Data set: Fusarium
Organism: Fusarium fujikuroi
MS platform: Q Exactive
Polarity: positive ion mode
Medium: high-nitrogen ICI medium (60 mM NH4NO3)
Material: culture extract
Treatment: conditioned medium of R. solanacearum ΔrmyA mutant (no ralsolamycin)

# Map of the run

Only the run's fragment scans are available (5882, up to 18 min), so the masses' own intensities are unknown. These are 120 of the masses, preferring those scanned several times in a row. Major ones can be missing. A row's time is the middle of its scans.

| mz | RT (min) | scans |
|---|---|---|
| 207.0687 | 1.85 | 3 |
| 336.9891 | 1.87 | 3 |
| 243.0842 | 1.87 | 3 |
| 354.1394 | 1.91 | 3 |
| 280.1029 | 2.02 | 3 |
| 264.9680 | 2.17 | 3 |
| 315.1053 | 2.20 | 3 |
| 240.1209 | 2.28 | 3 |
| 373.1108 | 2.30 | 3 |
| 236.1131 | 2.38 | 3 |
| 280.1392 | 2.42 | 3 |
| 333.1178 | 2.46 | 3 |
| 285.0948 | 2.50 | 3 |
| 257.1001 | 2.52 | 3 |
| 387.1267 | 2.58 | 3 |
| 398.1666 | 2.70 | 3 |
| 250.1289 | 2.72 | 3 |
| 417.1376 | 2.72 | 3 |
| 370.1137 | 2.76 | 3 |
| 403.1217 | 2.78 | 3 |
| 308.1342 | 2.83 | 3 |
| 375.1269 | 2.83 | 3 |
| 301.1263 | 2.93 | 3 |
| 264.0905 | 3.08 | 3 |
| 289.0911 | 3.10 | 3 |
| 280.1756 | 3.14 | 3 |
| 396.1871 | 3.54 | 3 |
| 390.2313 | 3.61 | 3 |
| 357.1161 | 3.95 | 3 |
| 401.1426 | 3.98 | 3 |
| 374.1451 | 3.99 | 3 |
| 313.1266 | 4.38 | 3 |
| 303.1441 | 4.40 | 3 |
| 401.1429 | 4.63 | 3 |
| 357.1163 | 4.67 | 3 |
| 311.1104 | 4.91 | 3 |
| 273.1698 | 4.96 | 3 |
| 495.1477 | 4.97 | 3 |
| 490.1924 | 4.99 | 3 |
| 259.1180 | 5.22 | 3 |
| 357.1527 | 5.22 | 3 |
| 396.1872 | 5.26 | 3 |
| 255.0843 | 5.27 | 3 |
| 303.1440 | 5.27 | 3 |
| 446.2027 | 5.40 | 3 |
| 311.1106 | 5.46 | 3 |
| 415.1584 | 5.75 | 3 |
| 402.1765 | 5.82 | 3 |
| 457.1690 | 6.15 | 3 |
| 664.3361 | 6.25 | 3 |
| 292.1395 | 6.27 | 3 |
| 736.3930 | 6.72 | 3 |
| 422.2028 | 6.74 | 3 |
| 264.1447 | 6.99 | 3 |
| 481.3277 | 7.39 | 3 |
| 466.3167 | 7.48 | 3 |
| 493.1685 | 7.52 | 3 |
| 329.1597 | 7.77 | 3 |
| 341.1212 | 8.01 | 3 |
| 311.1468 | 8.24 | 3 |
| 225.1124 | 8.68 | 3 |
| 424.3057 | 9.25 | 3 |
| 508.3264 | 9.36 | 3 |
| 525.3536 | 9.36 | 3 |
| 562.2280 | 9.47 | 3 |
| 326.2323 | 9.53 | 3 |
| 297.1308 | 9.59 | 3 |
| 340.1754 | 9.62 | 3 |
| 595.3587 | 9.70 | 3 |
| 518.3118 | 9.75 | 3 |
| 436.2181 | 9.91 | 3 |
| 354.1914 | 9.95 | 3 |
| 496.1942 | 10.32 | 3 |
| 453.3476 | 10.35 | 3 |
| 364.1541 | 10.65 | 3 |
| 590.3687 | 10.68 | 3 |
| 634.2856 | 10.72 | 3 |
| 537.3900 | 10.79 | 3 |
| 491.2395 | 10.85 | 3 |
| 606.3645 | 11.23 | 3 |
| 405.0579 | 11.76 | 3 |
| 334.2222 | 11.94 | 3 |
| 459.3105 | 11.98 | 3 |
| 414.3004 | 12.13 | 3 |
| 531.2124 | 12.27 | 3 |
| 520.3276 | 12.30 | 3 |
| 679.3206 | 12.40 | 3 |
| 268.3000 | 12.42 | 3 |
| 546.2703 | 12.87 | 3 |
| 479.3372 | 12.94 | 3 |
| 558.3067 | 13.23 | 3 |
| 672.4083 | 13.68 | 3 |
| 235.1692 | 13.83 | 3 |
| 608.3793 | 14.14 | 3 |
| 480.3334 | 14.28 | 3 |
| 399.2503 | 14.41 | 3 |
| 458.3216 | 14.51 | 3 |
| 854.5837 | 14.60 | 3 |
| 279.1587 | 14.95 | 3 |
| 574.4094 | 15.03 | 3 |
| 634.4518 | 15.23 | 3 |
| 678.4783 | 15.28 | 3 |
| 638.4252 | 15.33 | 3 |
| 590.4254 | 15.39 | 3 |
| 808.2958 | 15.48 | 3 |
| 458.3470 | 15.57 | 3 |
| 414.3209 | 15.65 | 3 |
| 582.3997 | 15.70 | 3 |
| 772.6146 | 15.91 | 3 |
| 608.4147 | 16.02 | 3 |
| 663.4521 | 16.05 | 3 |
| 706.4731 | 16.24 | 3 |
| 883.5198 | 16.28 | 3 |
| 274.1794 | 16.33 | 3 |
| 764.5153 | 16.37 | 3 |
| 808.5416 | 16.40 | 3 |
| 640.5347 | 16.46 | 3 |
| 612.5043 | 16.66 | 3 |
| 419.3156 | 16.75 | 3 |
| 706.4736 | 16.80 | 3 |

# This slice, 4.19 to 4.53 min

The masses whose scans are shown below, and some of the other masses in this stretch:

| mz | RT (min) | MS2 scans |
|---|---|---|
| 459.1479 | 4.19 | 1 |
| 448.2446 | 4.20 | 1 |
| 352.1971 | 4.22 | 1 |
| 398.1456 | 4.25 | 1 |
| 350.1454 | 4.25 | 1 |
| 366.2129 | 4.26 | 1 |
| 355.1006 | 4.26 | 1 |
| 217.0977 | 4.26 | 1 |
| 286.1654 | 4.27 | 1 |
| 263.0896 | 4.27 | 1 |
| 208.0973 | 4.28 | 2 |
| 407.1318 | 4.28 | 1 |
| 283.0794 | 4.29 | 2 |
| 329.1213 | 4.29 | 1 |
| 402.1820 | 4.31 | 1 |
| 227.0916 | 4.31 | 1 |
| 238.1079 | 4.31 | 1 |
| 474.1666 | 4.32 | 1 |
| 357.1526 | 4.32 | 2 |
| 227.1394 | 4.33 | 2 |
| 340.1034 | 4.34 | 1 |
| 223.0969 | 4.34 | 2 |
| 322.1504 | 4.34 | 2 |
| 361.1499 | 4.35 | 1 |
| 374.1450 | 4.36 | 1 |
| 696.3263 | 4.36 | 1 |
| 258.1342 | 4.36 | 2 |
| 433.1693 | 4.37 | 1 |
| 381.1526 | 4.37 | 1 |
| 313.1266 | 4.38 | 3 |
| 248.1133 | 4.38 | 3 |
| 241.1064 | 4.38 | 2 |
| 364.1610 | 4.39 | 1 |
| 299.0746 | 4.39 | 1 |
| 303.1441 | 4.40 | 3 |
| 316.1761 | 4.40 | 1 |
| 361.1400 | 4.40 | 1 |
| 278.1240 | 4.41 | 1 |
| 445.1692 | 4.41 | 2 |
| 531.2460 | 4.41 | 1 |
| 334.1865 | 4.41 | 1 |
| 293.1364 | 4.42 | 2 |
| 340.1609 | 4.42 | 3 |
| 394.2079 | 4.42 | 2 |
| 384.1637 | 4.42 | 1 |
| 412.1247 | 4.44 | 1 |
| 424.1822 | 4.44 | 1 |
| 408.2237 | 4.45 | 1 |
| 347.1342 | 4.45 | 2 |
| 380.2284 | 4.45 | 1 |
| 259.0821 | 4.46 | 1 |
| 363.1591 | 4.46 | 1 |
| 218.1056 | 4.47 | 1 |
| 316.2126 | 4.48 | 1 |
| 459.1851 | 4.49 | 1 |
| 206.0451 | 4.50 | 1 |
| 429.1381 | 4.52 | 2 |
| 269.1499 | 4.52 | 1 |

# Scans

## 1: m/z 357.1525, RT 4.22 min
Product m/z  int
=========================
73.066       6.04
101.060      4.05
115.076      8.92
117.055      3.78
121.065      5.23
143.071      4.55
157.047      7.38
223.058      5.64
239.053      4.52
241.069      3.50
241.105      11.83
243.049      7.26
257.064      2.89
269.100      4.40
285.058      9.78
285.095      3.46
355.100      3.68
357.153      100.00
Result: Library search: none. No formula scored well. Fragments with one fitting formula: 117.055 C5H9O3+, 101.060 C5H9O2+, 73.066 C4H9O+.

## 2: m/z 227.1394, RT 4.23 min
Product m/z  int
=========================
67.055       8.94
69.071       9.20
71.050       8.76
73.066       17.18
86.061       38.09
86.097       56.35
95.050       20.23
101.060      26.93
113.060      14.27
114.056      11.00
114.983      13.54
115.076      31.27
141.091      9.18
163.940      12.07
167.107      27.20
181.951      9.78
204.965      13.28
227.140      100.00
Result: Ion formula probably C11H19N2O3+. Confidence 0.59. Likely class: Carboxylic acids and derivatives.
Fragment ions:
67.055 C5H7+
69.071 C5H9+
71.050 C4H7O+
73.066 C4H9O+
86.061 C4H8NO+
86.097 C5H12N+
95.050 C6H7O+
101.060 C5H9O2+
113.060 C6H9O2+
114.056 C5H8NO2+
115.076 C6H11O2+
141.091 C8H13O2+ (loss of C3H6N2O)
167.107 C10H15O2+ (loss of CH4N2O)
227.140 C11H19N2O3+ precursor

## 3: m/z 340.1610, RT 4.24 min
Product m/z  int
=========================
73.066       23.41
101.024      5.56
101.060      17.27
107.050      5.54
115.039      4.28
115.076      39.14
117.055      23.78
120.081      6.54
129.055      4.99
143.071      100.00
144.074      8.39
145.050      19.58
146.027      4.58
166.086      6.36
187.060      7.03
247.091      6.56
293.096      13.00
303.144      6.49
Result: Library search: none. Candidate ion formulas, none certain: C13H26NO9+ 0.37. Fragments with one fitting formula: 120.081 C8H10N+, 117.055 C5H9O3+, 101.060 C5H9O2+, 101.024 C4H5O3+, 73.066 C4H9O+.

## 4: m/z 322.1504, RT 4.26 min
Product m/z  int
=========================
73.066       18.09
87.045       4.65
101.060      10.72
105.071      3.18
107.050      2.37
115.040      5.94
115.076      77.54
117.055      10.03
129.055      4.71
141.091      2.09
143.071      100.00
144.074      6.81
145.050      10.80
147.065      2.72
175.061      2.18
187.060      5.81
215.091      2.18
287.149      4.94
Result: Ion formula probably C13H24NO8+. Confidence 0.55.
Fragment ions:
73.066 C4H9O+
87.045 C4H7O2+
101.060 C5H9O2+
115.040 C5H7O3+
115.076 C6H11O2+
117.055 C5H9O3+
129.055 C6H9O3+
145.050 C6H9O4+
187.060 C8H11O5+

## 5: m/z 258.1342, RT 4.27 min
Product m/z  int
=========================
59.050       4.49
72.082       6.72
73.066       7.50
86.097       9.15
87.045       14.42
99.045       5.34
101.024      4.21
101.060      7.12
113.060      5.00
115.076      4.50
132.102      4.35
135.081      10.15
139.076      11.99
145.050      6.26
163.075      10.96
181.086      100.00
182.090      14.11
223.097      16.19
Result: Ion C12H20NO5+, likely [M+NH4]+ of C12H16O5; structure open. Confidence 0.95.
Fragment ions:
59.050 C3H7O+
73.066 C4H9O+
87.045 C4H7O2+
99.045 C5H7O2+
101.024 C4H5O3+
101.060 C5H9O2+
113.060 C6H9O2+
115.076 C6H11O2+
135.081 C9H11O+
139.076 C8H11O2+
145.050 C6H9O4+
163.075 C10H11O2+
181.086 C10H13O3+ (loss of C2H7NO2)
223.097 C12H15O4+ (loss of H2O + NH3)

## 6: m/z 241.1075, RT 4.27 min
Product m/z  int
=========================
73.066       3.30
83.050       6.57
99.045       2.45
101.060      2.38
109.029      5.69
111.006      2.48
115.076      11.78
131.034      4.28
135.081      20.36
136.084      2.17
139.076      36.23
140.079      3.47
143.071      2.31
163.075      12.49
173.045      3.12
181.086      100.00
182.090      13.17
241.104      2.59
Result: Elutes with scan 5, and the two masses fit one molecule, C12H16O5, as [M+NH4]+ there and [M+H]+ here. So this ion is probably C12H17O5+.
Fragment ions:
83.050 C5H7O+
109.029 C6H5O2+
115.076 C6H11O2+
131.034 C5H7O4+
135.081 C9H11O+
139.076 C8H11O2+
163.075 C10H11O2+ (loss of C2H6O3)
181.086 C10H13O3+ (loss of C2H4O2)

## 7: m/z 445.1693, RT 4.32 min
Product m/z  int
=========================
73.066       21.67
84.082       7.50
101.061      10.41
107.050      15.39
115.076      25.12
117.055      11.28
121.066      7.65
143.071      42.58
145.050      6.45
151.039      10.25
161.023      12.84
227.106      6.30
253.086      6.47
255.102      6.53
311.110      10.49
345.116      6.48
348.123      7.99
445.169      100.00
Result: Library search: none. No formula scored well. Mass differences fit C12H20O10 to 121.066. Fragments with one fitting formula: 117.055 C5H9O3+, 101.061 C5H9O2+, 84.082 C5H10N+, 73.066 C4H9O+. Often a marker: 84.082 (lysine or pipecolate immonium); isomers are possible.

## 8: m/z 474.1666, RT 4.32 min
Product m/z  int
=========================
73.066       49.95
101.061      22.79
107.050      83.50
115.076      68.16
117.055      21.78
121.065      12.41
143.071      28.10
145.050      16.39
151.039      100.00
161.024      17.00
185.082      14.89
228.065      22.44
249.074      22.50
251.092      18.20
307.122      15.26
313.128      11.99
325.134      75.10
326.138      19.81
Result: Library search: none. No formula scored well. Fragments with one fitting formula: 117.055 C5H9O3+, 101.061 C5H9O2+, 73.066 C4H9O+.

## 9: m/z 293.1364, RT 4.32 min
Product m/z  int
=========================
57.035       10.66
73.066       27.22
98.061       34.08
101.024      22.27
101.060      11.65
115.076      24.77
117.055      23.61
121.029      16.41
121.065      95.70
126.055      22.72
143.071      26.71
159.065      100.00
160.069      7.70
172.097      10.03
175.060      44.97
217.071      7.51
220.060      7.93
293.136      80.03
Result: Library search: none. No formula scored well. Fragments with one fitting formula: 117.055 C5H9O3+, 101.060 C5H9O2+, 101.024 C4H5O3+, 98.061 C5H8NO+, 73.066 C4H9O+, 57.035 C3H5O+.

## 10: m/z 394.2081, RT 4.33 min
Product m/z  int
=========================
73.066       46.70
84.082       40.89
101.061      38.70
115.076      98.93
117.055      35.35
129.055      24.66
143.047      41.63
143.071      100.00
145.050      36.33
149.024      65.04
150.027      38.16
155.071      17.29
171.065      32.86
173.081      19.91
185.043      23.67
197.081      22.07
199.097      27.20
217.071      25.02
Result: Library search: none. No formula scored well. Fragments with one fitting formula: 117.055 C5H9O3+, 101.061 C5H9O2+, 84.082 C5H10N+, 73.066 C4H9O+. Often a marker: 84.082 (lysine or pipecolate immonium); isomers are possible.

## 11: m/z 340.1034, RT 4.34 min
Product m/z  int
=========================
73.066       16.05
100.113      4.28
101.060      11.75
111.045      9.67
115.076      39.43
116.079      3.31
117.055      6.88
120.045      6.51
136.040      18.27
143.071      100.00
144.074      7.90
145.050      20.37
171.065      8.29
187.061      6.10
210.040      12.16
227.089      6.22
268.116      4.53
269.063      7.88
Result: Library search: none. Candidate ion formulas, none certain: C15H18NO8+ 0.62. Assuming C15H18NO8+: assigned product ions: 210.040 C9H8NO5+, 187.061 C8H11O5+, 171.065 C8H11O4+, 145.050 C6H9O4+, 117.055 C5H9O3+, 115.076 C6H11O2+, 111.045 C6H7O2+, 101.060 C5H9O2+, 73.066 C4H9O+.

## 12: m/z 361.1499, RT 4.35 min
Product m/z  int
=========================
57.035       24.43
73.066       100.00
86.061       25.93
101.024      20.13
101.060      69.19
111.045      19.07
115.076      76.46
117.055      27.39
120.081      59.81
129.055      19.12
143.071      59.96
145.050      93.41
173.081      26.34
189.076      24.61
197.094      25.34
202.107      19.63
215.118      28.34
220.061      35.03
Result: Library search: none. Candidate ion formulas, none certain: C17H21N4O5+ 0.16. Fragments with one fitting formula: 120.081 C8H10N+, 117.055 C5H9O3+, 101.060 C5H9O2+, 101.024 C4H5O3+, 86.061 C4H8NO+, 73.066 C4H9O+, 57.035 C3H5O+. Often a marker: 120.081 (phenylalanine immonium); isomers are possible.

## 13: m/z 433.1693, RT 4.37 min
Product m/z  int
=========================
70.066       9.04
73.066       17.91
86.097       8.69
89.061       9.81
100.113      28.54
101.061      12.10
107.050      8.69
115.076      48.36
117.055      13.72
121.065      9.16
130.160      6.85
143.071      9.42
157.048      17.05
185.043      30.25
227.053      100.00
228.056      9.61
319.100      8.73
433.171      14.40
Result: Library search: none. No formula scored well. Fragments with one fitting formula: 130.160 C8H20N+, 117.055 C5H9O3+, 101.061 C5H9O2+, 100.113 C6H14N+, 89.061 C4H9O2+, 86.097 C5H12N+, 73.066 C4H9O+, 70.066 C4H8N+.

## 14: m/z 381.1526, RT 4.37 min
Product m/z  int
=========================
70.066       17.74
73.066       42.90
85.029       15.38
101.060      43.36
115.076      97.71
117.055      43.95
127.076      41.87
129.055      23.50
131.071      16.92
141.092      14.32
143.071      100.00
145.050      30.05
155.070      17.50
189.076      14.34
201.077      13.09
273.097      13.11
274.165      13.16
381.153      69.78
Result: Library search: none. No formula scored well. Fragments with one fitting formula: 117.055 C5H9O3+, 101.060 C5H9O2+, 85.029 C4H5O2+, 73.066 C4H9O+, 70.066 C4H8N+. Often a marker: 70.066 (proline immonium); isomers are possible.

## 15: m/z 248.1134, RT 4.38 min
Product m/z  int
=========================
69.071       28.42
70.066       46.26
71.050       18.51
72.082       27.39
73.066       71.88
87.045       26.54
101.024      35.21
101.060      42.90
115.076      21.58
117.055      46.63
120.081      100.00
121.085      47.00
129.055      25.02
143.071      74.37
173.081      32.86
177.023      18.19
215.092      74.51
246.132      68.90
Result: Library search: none. Candidate ion formulas, none certain: C10H18NO6+ 0.67. If right, neutral C10H17NO6, [M+H]+. Assuming C10H18NO6+: fragment formulas: 173.081 C8H13O4+, 129.055 C6H9O3+, 120.081 C8H10N+, 117.055 C5H9O3+, 115.076 C6H11O2+, 101.060 C5H9O2+, 101.024 C4H5O3+, 87.045 C4H7O2+, 73.066 C4H9O+, 72.082 C4H10N+, 71.050 C4H7O+, 70.066 C4H8N+, 69.071 C5H9+. Mass differences fit C2H5NO2 to 173.081, C6H8O6 to 72.082.

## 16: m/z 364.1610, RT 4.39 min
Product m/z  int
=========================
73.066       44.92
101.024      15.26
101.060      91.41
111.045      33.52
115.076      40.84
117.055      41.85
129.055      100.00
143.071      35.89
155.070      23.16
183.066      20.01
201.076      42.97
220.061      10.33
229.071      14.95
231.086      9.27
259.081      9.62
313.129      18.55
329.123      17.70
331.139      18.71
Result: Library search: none. Candidate ion formulas, none certain: C15H26NO9+ 0.80. If right, neutral C15H22O9, [M+NH4]+. Assuming C15H26NO9+: peaks explained: 329.123 C15H21O8+, 259.081 C11H15O7+, 231.086 C10H15O6+, 229.071 C10H13O6+, 201.076 C9H13O5+, 183.066 C9H11O4+, 155.070 C8H11O3+, 129.055 C6H9O3+, 117.055 C5H9O3+, 115.076 C6H11O2+, 111.045 C6H7O2+, 101.060 C5H9O2+, 101.024 C4H5O3+, 73.066 C4H9O+.

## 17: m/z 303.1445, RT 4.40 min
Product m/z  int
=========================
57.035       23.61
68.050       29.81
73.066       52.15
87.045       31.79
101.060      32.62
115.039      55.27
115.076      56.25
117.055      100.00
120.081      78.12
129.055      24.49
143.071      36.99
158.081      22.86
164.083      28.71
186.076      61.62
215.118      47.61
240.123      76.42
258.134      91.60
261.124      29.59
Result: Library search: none. No formula scored well. Fragments with one fitting formula: 120.081 C8H10N+, 117.055 C5H9O3+, 115.039 C5H7O3+, 87.045 C4H7O2+, 73.066 C4H9O+, 68.050 C4H6N+, 57.035 C3H5O+. Often a marker: 120.081 (phenylalanine immonium); isomers are possible.

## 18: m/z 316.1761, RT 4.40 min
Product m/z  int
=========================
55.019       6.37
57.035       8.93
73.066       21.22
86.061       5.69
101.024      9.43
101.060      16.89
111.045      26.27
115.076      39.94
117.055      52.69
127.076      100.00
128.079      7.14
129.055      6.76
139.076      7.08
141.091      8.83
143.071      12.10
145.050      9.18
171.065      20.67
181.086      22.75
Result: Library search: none. Candidate ion formulas, none certain: C15H26NO6+ 0.72. Assuming C15H26NO6+: assigned ions: 181.086 C10H13O3+, 171.065 C8H11O4+, 145.050 C6H9O4+, 141.091 C8H13O2+, 139.076 C8H11O2+, 129.055 C6H9O3+, 127.076 C7H11O2+, 117.055 C5H9O3+, 115.076 C6H11O2+, 111.045 C6H7O2+, 101.060 C5H9O2+, 101.024 C4H5O3+, 86.061 C4H8NO+, 73.066 C4H9O+, 57.035 C3H5O+, 55.019 C3H3O+.

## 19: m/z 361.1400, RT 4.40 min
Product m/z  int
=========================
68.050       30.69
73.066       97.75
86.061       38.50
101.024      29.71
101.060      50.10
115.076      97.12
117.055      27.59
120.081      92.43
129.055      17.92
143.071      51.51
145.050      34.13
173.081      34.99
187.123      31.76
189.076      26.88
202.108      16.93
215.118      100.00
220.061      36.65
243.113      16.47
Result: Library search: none. Candidate ion formulas, none certain: C18H21N2O6+ 0.19. Fragments with one fitting formula: 120.081 C8H10N+, 117.055 C5H9O3+, 101.060 C5H9O2+, 101.024 C4H5O3+, 86.061 C4H8NO+, 73.066 C4H9O+, 68.050 C4H6N+. Often a marker: 120.081 (phenylalanine immonium); isomers are possible.

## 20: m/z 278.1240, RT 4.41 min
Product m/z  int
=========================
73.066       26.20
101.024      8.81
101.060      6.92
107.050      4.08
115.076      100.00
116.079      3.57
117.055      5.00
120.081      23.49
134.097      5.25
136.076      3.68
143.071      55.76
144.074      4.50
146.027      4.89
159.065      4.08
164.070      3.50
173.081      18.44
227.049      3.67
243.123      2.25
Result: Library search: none. Candidate ion formulas, none certain: C11H20NO7+ 0.61. If right, neutral C11H19NO7, [M+H]+. Assuming C11H20NO7+: assigned ions: 173.081 C8H13O4+, 159.065 C7H11O4+, 134.097 C9H12N+, 120.081 C8H10N+, 117.055 C5H9O3+, 115.076 C6H11O2+, 107.050 C7H7O+, 101.060 C5H9O2+, 101.024 C4H5O3+, 73.066 C4H9O+.

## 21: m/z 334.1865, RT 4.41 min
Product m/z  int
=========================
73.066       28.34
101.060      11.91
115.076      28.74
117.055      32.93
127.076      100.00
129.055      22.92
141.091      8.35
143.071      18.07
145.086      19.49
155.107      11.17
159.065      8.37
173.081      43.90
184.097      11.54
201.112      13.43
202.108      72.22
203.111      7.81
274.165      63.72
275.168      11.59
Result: Ion formula probably C15H28NO7+. Confidence 0.56.
Fragment ions:
73.066 C4H9O+
101.060 C5H9O2+
115.076 C6H11O2+
117.055 C5H9O3+
127.076 C7H11O2+
129.055 C6H9O3+
141.091 C8H13O2+
145.086 C7H13O3+
155.107 C9H15O2+
159.065 C7H11O4+
173.081 C8H13O4+
184.097 C9H14NO3+
201.112 C10H17O4+
202.108 C9H16NO4+
274.165 C13H24NO5+ (loss of C2H4O2)

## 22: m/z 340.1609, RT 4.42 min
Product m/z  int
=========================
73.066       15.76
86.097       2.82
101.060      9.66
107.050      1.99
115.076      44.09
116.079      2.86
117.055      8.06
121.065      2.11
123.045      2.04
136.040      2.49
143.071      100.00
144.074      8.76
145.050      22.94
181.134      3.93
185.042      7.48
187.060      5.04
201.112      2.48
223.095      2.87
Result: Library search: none. No formula scored well. Fragments with one fitting formula: 117.055 C5H9O3+, 101.060 C5H9O2+, 73.066 C4H9O+.

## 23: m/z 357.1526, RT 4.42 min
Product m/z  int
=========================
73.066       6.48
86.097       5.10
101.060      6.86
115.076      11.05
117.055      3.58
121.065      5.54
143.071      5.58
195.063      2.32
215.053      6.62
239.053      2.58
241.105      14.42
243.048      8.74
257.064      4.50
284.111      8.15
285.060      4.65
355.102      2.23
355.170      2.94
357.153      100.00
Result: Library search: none. No formula scored well. Fragments with one fitting formula: 117.055 C5H9O3+, 101.060 C5H9O2+, 86.097 C5H12N+, 73.066 C4H9O+. Often a marker: 86.097 (leucine or isoleucine immonium); isomers are possible.

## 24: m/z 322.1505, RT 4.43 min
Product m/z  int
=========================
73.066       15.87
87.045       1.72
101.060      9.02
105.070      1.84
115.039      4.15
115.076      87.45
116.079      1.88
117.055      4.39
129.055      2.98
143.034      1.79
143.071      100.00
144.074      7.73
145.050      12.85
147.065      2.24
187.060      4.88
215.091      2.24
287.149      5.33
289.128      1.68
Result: Ion formula probably C13H24NO8+. Confidence 0.55.
Fragment ions:
73.066 C4H9O+
101.060 C5H9O2+
115.039 C5H7O3+
115.076 C6H11O2+
117.055 C5H9O3+
145.050 C6H9O4+
187.060 C8H11O5+

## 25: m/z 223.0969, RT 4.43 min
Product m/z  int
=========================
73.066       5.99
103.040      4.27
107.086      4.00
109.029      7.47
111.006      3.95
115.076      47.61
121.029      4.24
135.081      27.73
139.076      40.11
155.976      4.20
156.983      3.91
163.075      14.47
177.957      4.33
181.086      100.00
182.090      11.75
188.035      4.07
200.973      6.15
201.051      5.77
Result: Elutes with scan 5, and the two masses fit one molecule, C12H16O5, as [M+NH4]+ there and [M+H-H2O]+ here. That would make the ion C12H15O4+.
Fragment ions:
73.066 C4H9O+
103.040 C4H7O3+
107.086 C8H11+
109.029 C6H5O2+
115.076 C6H11O2+
121.029 C7H5O2+
135.081 C9H11O+ (loss of C3H4O3)
139.076 C8H11O2+ (loss of C4H4O2)
163.075 C10H11O2+ (loss of C2H4O2)
181.086 C10H13O3+ (loss of C2H2O)

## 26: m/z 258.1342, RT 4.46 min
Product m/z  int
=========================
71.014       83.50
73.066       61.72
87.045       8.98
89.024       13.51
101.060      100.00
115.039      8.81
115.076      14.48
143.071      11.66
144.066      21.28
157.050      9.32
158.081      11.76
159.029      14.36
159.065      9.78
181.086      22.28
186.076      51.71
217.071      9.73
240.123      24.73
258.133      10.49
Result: Ion formula probably C12H20NO5+. Confidence 0.71.
Fragment ions:
71.014 C3H3O2+
73.066 C4H9O+
87.045 C4H7O2+
89.024 C3H5O3+
101.060 C5H9O2+
115.039 C5H7O3+
115.076 C6H11O2+
144.066 C6H10NO3+
157.050 C7H9O4+
158.081 C7H12NO3+
159.029 C6H7O5+ (loss of C6H13N)
159.065 C7H11O4+ (loss of C5H9NO)
181.086 C10H13O3+ (loss of C2H7NO2)
186.076 C8H12NO4+ (loss of C4H8O)
240.123 C12H18NO4+ (loss of H2O)
258.133 C12H20NO5+ precursor

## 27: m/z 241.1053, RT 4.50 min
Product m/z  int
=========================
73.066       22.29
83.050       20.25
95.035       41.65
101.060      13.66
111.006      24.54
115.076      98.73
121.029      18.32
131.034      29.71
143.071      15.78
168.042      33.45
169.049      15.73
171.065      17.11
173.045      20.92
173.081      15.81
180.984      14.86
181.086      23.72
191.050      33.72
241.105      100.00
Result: This mass peaks at the same time as that of scan 5, and together they fit one molecule, C12H16O5, as [M+NH4]+ there and [M+H]+ here. Going by this scan only: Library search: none. No formula scored well. Fragments with one fitting formula: 95.035 C3H3N4+, 83.050 C5H7O+, 73.066 C4H9O+.

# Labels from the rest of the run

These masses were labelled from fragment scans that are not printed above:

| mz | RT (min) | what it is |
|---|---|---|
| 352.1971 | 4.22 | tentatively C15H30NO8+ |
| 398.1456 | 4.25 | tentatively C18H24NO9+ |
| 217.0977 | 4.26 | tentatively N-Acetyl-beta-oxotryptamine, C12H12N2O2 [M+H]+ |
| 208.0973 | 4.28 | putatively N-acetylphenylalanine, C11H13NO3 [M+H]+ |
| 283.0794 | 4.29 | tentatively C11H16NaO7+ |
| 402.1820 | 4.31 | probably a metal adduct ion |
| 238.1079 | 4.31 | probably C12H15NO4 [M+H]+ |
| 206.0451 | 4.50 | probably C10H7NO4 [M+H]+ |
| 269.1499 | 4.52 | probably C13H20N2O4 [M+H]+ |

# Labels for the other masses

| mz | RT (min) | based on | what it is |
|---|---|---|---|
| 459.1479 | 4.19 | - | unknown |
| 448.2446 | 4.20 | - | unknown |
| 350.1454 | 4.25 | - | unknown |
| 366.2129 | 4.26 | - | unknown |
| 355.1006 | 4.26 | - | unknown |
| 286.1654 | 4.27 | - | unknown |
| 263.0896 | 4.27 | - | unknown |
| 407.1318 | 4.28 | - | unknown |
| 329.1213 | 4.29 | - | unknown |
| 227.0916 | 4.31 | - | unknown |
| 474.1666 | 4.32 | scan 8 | unknown |
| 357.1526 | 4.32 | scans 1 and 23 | unknown |
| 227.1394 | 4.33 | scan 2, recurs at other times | tentatively C11H19N2O3+ (perhaps background, or a peak's tail) |
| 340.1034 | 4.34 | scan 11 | unknown |
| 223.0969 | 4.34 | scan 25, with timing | probably [M+H-H2O]+ of the molecule that gives 258.1342 (C12H16O5) |
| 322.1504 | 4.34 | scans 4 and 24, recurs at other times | tentatively C13H24NO8+ (perhaps background, or a peak's tail) |
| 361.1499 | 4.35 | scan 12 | unknown |
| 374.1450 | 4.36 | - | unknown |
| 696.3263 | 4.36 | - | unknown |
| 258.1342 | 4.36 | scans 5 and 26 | probably C12H16O5 [M+NH4]+ |
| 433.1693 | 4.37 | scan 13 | unknown |
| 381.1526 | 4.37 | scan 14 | unknown |
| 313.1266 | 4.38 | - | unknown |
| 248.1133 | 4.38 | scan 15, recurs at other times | unknown (perhaps background, or a peak's tail) |
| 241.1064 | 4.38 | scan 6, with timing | probably [M+H]+ of the molecule that gives 258.1342 (C12H16O5) |
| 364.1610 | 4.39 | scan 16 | unknown |
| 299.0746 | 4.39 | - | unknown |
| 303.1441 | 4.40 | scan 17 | unknown |
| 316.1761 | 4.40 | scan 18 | unknown |
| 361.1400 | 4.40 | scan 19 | unknown |
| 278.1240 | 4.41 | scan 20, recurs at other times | unknown (perhaps background, or a peak's tail) |
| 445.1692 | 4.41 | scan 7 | unknown |
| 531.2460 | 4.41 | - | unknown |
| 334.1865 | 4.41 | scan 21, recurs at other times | tentatively C15H28NO7+ (perhaps background, or a peak's tail) |
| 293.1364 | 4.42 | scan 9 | unknown |
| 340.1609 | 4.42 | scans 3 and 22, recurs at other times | unknown (perhaps background, or a peak's tail) |
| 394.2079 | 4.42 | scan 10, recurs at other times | unknown (perhaps background, or a peak's tail) |
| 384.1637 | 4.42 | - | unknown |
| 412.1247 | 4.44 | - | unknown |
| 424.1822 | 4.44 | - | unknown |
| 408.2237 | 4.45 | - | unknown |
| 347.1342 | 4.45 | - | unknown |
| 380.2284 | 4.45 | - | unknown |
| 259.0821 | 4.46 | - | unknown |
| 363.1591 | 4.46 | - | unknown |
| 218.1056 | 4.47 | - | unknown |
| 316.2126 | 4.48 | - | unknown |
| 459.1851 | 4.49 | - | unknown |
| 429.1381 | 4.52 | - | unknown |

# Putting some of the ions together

- At 4.36 min, 3 masses probably come from one molecule, C12H16O5: 258.1342 [M+NH4]+, 241.1064 [M+H]+ and 223.0969 [M+H-H2O]+.